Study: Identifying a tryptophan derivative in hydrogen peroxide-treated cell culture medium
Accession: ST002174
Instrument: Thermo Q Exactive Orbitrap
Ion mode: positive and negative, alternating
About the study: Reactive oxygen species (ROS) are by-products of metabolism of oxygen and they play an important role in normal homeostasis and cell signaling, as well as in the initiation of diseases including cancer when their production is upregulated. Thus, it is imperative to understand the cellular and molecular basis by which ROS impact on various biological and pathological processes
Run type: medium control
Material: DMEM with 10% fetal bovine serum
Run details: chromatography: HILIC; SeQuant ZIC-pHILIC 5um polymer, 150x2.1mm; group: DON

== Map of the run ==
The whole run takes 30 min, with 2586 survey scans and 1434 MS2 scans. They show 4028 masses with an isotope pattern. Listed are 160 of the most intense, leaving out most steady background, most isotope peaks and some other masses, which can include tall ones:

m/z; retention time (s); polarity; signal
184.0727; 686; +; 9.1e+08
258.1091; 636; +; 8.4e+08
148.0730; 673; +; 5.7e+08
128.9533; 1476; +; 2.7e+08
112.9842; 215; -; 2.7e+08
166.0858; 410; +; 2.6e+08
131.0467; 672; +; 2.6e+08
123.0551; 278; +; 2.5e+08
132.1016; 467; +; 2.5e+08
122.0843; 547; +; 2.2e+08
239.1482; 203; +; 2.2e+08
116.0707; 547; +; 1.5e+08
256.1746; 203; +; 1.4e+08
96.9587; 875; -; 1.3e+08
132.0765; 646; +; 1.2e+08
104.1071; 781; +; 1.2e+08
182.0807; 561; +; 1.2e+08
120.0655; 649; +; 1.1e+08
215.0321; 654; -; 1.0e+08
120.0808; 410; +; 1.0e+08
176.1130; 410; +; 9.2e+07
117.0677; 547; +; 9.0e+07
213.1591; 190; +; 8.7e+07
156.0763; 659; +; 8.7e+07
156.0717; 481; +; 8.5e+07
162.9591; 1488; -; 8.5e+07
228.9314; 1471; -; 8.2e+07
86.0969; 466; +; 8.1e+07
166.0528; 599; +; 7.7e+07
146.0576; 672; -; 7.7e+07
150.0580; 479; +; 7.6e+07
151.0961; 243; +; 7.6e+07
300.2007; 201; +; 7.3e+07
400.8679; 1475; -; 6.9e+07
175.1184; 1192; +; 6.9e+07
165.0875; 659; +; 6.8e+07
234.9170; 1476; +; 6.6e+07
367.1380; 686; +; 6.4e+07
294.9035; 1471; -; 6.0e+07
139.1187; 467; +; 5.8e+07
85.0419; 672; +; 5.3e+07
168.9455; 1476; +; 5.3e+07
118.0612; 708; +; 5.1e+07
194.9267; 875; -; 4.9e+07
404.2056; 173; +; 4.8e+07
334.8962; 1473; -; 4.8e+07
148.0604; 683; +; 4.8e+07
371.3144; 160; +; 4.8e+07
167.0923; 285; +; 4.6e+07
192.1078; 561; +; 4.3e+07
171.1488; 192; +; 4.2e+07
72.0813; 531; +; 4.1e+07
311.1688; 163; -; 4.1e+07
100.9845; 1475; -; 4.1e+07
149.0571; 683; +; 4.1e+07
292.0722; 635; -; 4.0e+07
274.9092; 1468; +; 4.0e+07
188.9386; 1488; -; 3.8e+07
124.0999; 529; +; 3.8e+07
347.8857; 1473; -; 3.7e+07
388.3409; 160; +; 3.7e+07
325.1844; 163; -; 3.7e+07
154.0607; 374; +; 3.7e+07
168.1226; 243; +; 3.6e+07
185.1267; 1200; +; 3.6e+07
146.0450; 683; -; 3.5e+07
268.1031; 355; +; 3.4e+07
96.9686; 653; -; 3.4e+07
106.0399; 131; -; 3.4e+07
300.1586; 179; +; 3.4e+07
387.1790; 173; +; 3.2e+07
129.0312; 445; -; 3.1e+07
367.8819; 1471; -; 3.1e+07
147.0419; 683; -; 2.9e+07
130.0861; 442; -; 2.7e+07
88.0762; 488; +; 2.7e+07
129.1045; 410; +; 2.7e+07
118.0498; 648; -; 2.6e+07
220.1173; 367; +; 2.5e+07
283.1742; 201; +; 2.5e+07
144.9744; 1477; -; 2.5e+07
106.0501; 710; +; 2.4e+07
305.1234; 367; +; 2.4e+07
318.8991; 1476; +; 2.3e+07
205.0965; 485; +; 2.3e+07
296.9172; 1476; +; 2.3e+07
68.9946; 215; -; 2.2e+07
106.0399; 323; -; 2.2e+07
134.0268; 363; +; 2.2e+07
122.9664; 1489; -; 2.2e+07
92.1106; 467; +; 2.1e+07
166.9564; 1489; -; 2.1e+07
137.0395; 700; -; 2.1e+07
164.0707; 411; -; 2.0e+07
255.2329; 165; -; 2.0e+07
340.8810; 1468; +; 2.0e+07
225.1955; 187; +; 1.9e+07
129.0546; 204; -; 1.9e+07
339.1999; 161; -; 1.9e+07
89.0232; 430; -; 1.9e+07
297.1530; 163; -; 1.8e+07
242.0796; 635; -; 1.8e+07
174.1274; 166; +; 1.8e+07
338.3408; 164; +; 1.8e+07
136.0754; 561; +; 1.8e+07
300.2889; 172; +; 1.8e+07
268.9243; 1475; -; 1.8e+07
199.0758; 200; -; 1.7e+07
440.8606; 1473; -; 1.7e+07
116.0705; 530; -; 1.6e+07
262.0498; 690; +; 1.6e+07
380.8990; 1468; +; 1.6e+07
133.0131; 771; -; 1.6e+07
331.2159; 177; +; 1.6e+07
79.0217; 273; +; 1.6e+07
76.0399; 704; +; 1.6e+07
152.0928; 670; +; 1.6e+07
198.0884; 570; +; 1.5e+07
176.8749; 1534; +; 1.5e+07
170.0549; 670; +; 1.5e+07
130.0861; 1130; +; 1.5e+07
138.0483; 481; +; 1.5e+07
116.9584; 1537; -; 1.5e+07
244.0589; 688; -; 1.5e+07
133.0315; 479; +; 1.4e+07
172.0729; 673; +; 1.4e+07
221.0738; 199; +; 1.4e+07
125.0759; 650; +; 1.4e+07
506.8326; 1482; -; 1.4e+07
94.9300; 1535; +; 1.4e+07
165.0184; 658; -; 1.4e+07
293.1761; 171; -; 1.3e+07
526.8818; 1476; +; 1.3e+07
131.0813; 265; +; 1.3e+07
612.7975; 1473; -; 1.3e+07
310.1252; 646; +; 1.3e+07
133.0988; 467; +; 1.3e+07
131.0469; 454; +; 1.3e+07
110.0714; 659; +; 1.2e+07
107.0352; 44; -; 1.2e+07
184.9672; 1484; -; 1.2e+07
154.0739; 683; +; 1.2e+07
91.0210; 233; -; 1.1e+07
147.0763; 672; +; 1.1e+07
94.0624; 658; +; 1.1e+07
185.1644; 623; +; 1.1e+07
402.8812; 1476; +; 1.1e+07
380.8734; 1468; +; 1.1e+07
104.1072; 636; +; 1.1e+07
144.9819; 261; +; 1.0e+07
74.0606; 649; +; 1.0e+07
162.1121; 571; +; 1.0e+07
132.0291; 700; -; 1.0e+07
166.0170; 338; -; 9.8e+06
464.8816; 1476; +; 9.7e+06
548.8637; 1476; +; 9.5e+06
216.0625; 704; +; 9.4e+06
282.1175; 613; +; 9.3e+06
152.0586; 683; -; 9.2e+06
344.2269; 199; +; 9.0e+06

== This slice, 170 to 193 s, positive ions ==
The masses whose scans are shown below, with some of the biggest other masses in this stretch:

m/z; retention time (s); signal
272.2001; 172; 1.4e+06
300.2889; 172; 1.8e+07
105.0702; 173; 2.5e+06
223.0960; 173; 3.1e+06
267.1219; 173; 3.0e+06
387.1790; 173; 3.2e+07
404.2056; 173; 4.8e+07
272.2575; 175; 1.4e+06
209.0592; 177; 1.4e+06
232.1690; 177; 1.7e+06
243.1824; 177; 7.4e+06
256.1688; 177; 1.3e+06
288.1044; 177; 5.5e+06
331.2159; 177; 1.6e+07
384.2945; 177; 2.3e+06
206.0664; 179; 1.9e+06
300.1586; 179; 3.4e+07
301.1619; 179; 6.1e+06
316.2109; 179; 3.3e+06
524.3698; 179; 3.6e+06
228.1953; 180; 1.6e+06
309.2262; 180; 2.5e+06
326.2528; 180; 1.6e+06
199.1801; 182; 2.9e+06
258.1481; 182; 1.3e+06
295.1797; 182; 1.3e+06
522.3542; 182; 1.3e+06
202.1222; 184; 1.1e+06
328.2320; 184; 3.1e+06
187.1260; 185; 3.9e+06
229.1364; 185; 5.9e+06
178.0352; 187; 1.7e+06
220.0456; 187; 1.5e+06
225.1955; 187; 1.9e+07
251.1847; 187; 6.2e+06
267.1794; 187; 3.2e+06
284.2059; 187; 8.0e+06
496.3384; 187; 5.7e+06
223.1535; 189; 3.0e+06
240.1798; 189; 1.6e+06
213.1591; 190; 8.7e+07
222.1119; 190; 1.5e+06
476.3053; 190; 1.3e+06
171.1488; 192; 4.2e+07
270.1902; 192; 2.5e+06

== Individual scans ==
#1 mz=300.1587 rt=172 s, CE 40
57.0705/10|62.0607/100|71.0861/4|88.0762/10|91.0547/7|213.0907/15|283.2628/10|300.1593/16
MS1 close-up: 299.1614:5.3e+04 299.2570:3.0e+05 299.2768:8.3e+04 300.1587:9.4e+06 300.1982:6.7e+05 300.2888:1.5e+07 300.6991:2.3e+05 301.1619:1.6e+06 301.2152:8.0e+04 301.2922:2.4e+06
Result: Best ion formula, uncertain: C18H22NO3+. The spectrum may be mixed.
Peak assignments:
- 300.1593 = C18H22NO3+ (precursor)
- 213.0907 = C14H13O2+ (C4H9NO lost)
- 91.0547 = C7H7+
- 88.0762 = C4H10NO+
- 71.0861 = C5H11+
- 62.0607 = C2H8NO+
- 57.0705 = C4H9+

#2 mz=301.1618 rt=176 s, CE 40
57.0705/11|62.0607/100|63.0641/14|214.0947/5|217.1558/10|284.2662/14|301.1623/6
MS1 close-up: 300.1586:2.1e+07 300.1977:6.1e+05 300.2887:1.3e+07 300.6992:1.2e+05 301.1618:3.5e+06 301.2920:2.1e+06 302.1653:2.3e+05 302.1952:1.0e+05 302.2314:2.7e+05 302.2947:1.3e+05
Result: Best ion formula, uncertain: C18H22NO3+. What was isolated is the M+1 isotope of that ion.

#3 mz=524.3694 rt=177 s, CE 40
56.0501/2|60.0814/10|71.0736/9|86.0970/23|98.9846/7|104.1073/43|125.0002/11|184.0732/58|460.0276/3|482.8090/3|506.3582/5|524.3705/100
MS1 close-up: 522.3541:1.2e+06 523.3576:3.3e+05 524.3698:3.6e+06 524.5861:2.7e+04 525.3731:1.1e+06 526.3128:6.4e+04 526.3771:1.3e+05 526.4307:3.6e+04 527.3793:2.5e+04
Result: Fragments are those of a lysophosphatidylcholine. Mass fits LPC 18:0, C26H54NO7P, as [M+H]+. Branching and the place of the chain on the backbone are not determined.
Peak assignments:
- 524.3705 = C26H55NO7P+ (precursor)
- 184.0732 = C5H15NO4P+
- 125.0002 = C2H6O4P+
- 104.1073 = C5H14NO+
- 98.9846 = H4O4P+
- 86.0970 = C5H12N+
- 60.0814 = C3H10N+
- 56.0501 = C3H6N+

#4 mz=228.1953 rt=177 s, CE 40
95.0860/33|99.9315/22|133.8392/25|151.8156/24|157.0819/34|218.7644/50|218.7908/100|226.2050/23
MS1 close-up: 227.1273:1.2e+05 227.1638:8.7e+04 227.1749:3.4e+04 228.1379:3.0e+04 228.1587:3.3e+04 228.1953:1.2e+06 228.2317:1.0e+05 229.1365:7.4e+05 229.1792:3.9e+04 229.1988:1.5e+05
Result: Composition C13H26NO2+; not identified further. Much of the strong signal is not assigned to this ion.

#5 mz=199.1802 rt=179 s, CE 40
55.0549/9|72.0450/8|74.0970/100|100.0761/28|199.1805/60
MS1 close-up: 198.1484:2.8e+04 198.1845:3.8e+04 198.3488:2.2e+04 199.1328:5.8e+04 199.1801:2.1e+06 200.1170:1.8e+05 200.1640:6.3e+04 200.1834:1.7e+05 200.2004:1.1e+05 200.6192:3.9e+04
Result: Ion C11H23N2O+, likely [M+H]+ of C11H22N2O; structure open. Likely class: Organic carbonic acids and derivatives.
Possible structures for C11H22N2O [M+H]+ (probability):
- 0.20 3-cyclohexyl-1,1-diethylurea, CCN(CC)C(=O)NC1CCCCC1
- 0.80 other
Peak assignments:
- 199.1805 = C11H23N2O+ (precursor)
- 100.0761 = C5H10NO+ (C6H13N lost)
- 74.0970 = C4H12N+
- 72.0450 = C3H6NO+
- 55.0549 = C4H7+

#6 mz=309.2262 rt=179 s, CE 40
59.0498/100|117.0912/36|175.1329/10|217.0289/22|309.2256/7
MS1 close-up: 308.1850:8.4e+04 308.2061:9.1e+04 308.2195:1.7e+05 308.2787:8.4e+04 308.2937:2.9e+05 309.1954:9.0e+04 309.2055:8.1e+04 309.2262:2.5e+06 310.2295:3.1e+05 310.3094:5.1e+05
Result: Ion C15H33O6+, likely [M+H]+ of C15H32O6; structure open.
Possible structures for C15H32O6 [M+H]+ (probability):
- 0.28 PPG (5), CC(O)COC(C)COC(C)COC(C)COC(C)CO
- 0.08 CC(O)COCC(C)OC(C)COCC(C)OC(C)CO
- 0.04 CC(O)COC(C)COCC(C)OCC(C)OCC(C)O
- 0.03 OCCCOCCCOCCCOCCCOCCCO
- 0.57 other
Peak assignments:
- 309.2256 = C15H33O6+ (precursor)
- 175.1329 = C9H19O3+
- 117.0912 = C6H13O2+
- 59.0498 = C3H7O+

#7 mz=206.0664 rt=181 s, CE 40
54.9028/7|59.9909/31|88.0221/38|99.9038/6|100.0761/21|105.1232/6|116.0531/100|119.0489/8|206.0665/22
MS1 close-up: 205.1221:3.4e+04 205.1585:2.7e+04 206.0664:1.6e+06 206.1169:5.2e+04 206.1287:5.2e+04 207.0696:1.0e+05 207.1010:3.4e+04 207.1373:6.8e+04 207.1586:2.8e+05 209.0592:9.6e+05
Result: Ion C8H16NOS2+, likely [M+H]+ of C8H15NOS2; structure open.
Possible structures for C8H15NOS2 [M+H]+ (probability):
- 0.17 oxiran-2-ylmethyl N,N-diethylcarbamodithioate, CCN(CC)C(=S)SCC1CO1
- 0.09 2-oxopropyl N,N-diethylcarbamodithioate, CCN(CC)C(=S)SCC(C)=O
- 0.74 other
Peak assignments:
- 206.0665 = C8H16NOS2+ (precursor)
- 116.0531 = C5H10NS+ (C3H6OS lost)
- 100.0761 = C5H10NO+
- 88.0221 = C3H6NS+
- 59.9909 = CH2NS+

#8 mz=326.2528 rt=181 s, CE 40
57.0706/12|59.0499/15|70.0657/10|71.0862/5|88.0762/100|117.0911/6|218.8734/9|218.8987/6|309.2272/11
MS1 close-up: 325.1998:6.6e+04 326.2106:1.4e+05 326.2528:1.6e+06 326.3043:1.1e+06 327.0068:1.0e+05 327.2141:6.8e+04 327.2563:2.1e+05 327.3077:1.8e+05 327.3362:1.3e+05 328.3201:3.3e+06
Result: Appears at about the same time as scan 6, and together they fit one molecule, C15H32O6, as [M+H]+ there and [M+NH4]+ here. That would make the ion C15H36NO6+.
Peak assignments:
- 309.2272 = C15H33O6+ (NH3 lost)
- 117.0911 = C6H13O2+
- 71.0862 = C5H11+
- 59.0499 = C3H7O+
- 57.0706 = C4H9+

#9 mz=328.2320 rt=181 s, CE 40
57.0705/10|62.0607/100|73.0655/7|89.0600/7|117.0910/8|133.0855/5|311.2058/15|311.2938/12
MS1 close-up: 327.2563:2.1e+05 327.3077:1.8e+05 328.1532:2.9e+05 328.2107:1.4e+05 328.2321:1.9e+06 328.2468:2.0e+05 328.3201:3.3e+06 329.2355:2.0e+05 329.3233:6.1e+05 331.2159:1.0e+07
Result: Best ion formula, uncertain: C14H34NO7+. This spectrum alone may not be enough to confirm it. The spectrum may be mixed.
Peak assignments:
- 133.0855 = C6H13O3+
- 117.0910 = C6H13O2+
- 89.0600 = C4H9O2+
- 73.0655 = C4H9O+
- 57.0705 = C4H9+

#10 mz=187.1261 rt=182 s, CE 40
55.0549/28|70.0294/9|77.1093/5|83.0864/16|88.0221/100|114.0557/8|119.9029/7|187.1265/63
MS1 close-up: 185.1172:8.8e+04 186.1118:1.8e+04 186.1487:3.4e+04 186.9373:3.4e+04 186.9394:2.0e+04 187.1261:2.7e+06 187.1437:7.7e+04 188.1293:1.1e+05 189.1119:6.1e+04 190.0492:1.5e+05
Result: [M+H]+ of C9H18N2S, probably 3-cyclohexyl-1,1-dimethylthiourea, CN(C)C(=S)NC1CCCCC1.
Possible structures for C9H18N2S [M+H]+ (probability):
- 0.75 3-cyclohexyl-1,1-dimethylthiourea, CN(C)C(=S)NC1CCCCC1
- 0.25 other
Peak assignments:
- 187.1265 = C9H19N2S+ (precursor)
- 88.0221 = C3H6NS+ (C6H13N lost)
- 83.0864 = C6H11+
- 55.0549 = C4H7+

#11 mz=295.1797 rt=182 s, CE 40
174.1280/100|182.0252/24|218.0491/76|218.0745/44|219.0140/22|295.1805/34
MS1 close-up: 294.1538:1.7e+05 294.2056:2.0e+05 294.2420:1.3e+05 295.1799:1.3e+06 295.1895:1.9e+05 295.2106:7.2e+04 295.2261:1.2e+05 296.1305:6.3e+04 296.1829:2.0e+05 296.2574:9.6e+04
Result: Best ion formula, uncertain: C19H23N2O+. A better scan would help confirm this. Much of the strong signal is not assigned to this ion.

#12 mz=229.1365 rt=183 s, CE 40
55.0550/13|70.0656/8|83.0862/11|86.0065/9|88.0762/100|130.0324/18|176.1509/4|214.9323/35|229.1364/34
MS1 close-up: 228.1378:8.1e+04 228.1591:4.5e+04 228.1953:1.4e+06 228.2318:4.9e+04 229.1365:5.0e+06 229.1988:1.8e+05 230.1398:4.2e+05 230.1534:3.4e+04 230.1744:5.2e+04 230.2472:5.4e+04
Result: [M+H]+ of C11H20N2OS; best candidate, uncertain: N-cyclohexylmorpholine-4-carbothioamide, S=C(NC1CCCCC1)N1CCOCC1.
Possible structures for C11H20N2OS [M+H]+ (probability):
- 0.66 N-cyclohexylmorpholine-4-carbothioamide, S=C(NC1CCCCC1)N1CCOCC1
- 0.34 other
Peak assignments:
- 229.1364 = C11H21N2OS+ (precursor)
- 130.0324 = C5H8NOS+ (C6H13N lost)
- 88.0762 = C4H10NO+
- 86.0065 = C3H4NS+
- 83.0862 = C6H11+
- 70.0656 = C4H8N+
- 55.0550 = C4H7+

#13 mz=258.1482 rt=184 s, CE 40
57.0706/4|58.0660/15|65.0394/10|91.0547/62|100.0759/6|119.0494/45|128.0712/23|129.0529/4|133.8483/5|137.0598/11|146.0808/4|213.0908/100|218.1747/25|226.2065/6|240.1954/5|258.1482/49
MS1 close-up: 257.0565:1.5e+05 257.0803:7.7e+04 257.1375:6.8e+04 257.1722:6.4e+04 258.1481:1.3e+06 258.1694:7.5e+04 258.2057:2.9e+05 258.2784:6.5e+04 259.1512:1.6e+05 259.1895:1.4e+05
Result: Composition C16H20NO2+; not identified further.
Possible structures for C16H19NO2 [M+H]+ (probability):
- 0.23 Medifoxamine, CN(C)CC(Oc1ccccc1)Oc1ccccc1
- 0.08 4-[2-(dimethylamino)-1-(4-hydroxyphenyl)ethyl]phenol, CN(C)CC(c1ccc(O)cc1)c1ccc(O)cc1
- 0.69 other
Peak assignments:
- 258.1482 = C16H20NO2+ (precursor)
- 213.0908 = C14H13O2+ (C2H7N lost)
- 137.0598 = C8H9O2+
- 128.0712 = C6H10NO2+
- 119.0494 = C8H7O+
- 100.0759 = C5H10NO+
- 91.0547 = C7H7+
- 65.0394 = C5H5+
- 58.0660 = C3H8N+
- 57.0706 = C4H9+

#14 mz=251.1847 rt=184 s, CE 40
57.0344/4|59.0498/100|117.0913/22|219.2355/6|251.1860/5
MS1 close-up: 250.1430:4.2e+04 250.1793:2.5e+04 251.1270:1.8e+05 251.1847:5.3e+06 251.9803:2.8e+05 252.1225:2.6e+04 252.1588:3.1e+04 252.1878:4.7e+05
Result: [M+H]+ of C12H26O5; best candidate, uncertain: Tetrapropylene glycol, CC(O)COC(C)COC(C)COC(C)CO. Likely class: Organooxygen compounds.
Possible structures for C12H26O5 [M+H]+ (probability):
- 0.53 Tetrapropylene glycol, CC(O)COC(C)COC(C)COC(C)CO
- 0.07 CC(O)COCC(C)OC(C)COCC(C)O
- 0.06 1-[2-[2-(2-hydroxypropoxy)propoxy]propoxy]propan-2-ol, CC(O)COCC(C)OCC(C)OCC(C)O
- 0.04 3-[3-[3-(3-hydroxypropoxy)propoxy]propoxy]propan-1-ol, OCCCOCCCOCCCOCCCO
- 0.30 other
Peak assignments:
- 251.1860 = C12H27O5+ (precursor)
- 117.0913 = C6H13O2+
- 59.0498 = C3H7O+
- 57.0344 = C3H5O+

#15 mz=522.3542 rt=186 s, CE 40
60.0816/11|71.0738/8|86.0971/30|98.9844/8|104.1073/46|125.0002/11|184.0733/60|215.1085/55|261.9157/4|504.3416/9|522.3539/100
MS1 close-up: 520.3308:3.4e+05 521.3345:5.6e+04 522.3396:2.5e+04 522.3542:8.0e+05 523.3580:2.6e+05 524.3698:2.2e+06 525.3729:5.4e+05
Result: Lipid: LPC 18:1 (C26H52NO7P, [M+H]+).
Peak assignments:
- 522.3539 = C26H53NO7P+ (precursor)
- 184.0733 = C5H15NO4P+
- 125.0002 = C2H6O4P+
- 104.1073 = C5H14NO+
- 98.9844 = H4O4P+
- 86.0971 = C5H12N+
- 60.0816 = C3H10N+

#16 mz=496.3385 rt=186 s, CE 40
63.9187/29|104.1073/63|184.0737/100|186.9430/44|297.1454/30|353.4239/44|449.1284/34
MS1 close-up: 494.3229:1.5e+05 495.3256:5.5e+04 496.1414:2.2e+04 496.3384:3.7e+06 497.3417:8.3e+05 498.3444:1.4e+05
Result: lysophosphatidylcholine; LPC 16:0; C24H50NO7P; [M+H]+. Branching and the place of the chain on the backbone are not determined.
Peak assignments:
- 184.0737 = C5H15NO4P+
- 104.1073 = C5H14NO+

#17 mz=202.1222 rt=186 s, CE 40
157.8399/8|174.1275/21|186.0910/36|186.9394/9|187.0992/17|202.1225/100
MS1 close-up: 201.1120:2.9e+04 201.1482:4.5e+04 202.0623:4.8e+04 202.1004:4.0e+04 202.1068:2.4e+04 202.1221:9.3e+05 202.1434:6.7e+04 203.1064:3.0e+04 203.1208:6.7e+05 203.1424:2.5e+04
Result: Composition C13H16NO+; not identified further.
Peak assignments:
- 202.1225 = C13H16NO+ (precursor)
- 187.0992 = C12H13NO+•
- 186.0910 = C12H12NO+ (CH4 lost)
- 174.1275 = C12H16N+ (CO lost)

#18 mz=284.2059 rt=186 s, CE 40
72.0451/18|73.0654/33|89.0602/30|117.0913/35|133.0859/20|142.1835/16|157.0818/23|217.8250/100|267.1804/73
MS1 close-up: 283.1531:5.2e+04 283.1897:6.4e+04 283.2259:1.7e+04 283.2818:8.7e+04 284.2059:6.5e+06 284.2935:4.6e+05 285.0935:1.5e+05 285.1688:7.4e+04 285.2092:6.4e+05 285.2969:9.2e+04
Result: Best ion formula, uncertain: C12H30NO6+. This ion alone may not settle the call.
Peak assignments:
- 267.1804 = C12H27O6+ (NH3 lost)
- 133.0859 = C6H13O3+
- 117.0913 = C6H13O2+
- 89.0602 = C4H9O2+
- 73.0654 = C4H9O+

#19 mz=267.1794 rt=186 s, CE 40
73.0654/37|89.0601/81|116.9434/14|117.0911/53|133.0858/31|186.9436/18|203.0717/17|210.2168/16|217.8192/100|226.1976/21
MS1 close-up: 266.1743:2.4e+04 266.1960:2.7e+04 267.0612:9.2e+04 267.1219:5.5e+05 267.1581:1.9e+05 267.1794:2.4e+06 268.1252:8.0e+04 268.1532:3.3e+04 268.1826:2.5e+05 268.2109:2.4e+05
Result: Appears at about the same time as scan 18, whose fragments include this mass, so it may be a piece formed before the scan. From this scan alone: Best ion formula, uncertain: C12H27O6+.
Peak assignments:
- 133.0858 = C6H13O3+
- 117.0911 = C6H13O2+
- 89.0601 = C4H9O2+
- 73.0654 = C4H9O+

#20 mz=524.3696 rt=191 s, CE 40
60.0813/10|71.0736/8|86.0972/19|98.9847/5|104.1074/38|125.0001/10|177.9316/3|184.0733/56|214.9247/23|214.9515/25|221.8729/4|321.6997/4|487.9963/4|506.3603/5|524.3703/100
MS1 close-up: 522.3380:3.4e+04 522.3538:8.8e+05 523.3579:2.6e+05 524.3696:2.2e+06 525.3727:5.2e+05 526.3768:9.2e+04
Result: Lipid: LPC 18:0 (C26H54NO7P, [M+H]+).
Peak assignments:
- 524.3703 = C26H55NO7P+ (precursor)
- 184.0733 = C5H15NO4P+
- 125.0001 = C2H6O4P+
- 104.1074 = C5H14NO+
- 98.9847 = H4O4P+
- 86.0972 = C5H12N+
- 60.0813 = C3H10N+

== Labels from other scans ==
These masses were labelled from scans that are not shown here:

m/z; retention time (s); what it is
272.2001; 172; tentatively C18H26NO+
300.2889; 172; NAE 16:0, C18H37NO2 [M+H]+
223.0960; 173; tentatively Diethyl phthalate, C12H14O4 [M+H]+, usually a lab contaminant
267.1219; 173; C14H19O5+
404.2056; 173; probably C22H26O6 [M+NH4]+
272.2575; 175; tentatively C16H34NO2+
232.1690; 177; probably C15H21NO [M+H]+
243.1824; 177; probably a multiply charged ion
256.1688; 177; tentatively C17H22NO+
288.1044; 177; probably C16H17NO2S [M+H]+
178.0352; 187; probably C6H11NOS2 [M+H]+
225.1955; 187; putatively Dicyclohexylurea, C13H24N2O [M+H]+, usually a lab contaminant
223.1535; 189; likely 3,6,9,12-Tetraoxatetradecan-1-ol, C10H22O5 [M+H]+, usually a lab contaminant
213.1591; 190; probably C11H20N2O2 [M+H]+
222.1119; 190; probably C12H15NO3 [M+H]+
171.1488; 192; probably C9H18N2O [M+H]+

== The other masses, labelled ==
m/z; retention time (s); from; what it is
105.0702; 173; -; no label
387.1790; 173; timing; probably [M+H]+ of the molecule that gives 404.2056 (C22H26O6)
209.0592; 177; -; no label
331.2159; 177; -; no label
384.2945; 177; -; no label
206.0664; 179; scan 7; probably C8H15NOS2 [M+H]+
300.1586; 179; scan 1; tentatively C18H22NO3+ (the spectrum may be mixed)
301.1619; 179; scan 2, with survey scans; probably an isotope peak of 300.1586
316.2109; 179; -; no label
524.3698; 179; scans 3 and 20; LPC 18:0, C26H54NO7P [M+H]+
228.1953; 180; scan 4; probably C13H26NO2+ (the spectrum may be mixed)
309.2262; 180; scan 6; probably C15H32O6 [M+H]+
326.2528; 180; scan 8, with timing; probably [M+NH4]+ of the molecule that gives 309.2262 (C15H32O6)
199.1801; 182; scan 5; probably C11H22N2O [M+H]+
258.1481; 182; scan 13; C16H20NO2+
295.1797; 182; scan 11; tentatively C19H23N2O+ (the spectrum may be mixed)
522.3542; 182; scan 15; LPC 18:1, C26H52NO7P [M+H]+
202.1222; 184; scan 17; C13H16NO+
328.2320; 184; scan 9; tentatively C14H34NO7+ (the spectrum may be mixed)
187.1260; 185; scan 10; likely 3-cyclohexyl-1,1-dimethylthiourea, C9H18N2S [M+H]+
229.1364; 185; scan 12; tentatively N-cyclohexylmorpholine-4-carbothioamide, C11H20N2OS [M+H]+, usually a lab contaminant
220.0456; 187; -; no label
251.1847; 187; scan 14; tentatively Tetrapropylene glycol, C12H26O5 [M+H]+, usually a lab contaminant
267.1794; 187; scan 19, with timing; C12H27O6+, probably an in-source fragment of the molecule that gives 284.2059 (tentatively C12H30NO6+)
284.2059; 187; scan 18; tentatively C12H30NO6+
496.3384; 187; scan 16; LPC 16:0, C24H50NO7P [M+H]+
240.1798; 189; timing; probably [M+NH4]+ of the molecule that gives 223.1535 (likely 3,6,9,12-Tetraoxatetradecan-1-ol), usually a lab contaminant
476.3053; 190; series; likely a PEG-type polymer or detergent, in a series with steps of C2H4O
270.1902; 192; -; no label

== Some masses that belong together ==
- At 173 s, 2 masses probably come from one molecule, C22H26O6: 404.2056 [M+NH4]+ and 387.1790 [M+H]+.
- At 180 s, 2 masses probably come from one molecule, C15H32O6: 309.2262 [M+H]+ and 326.2528 [M+NH4]+.
- At 189 s, 2 masses probably come from one molecule, likely 3,6,9,12-Tetraoxatetradecan-1-ol (C10H22O5), usually a lab contaminant: 223.1535 [M+H]+ and 240.1798 [M+NH4]+.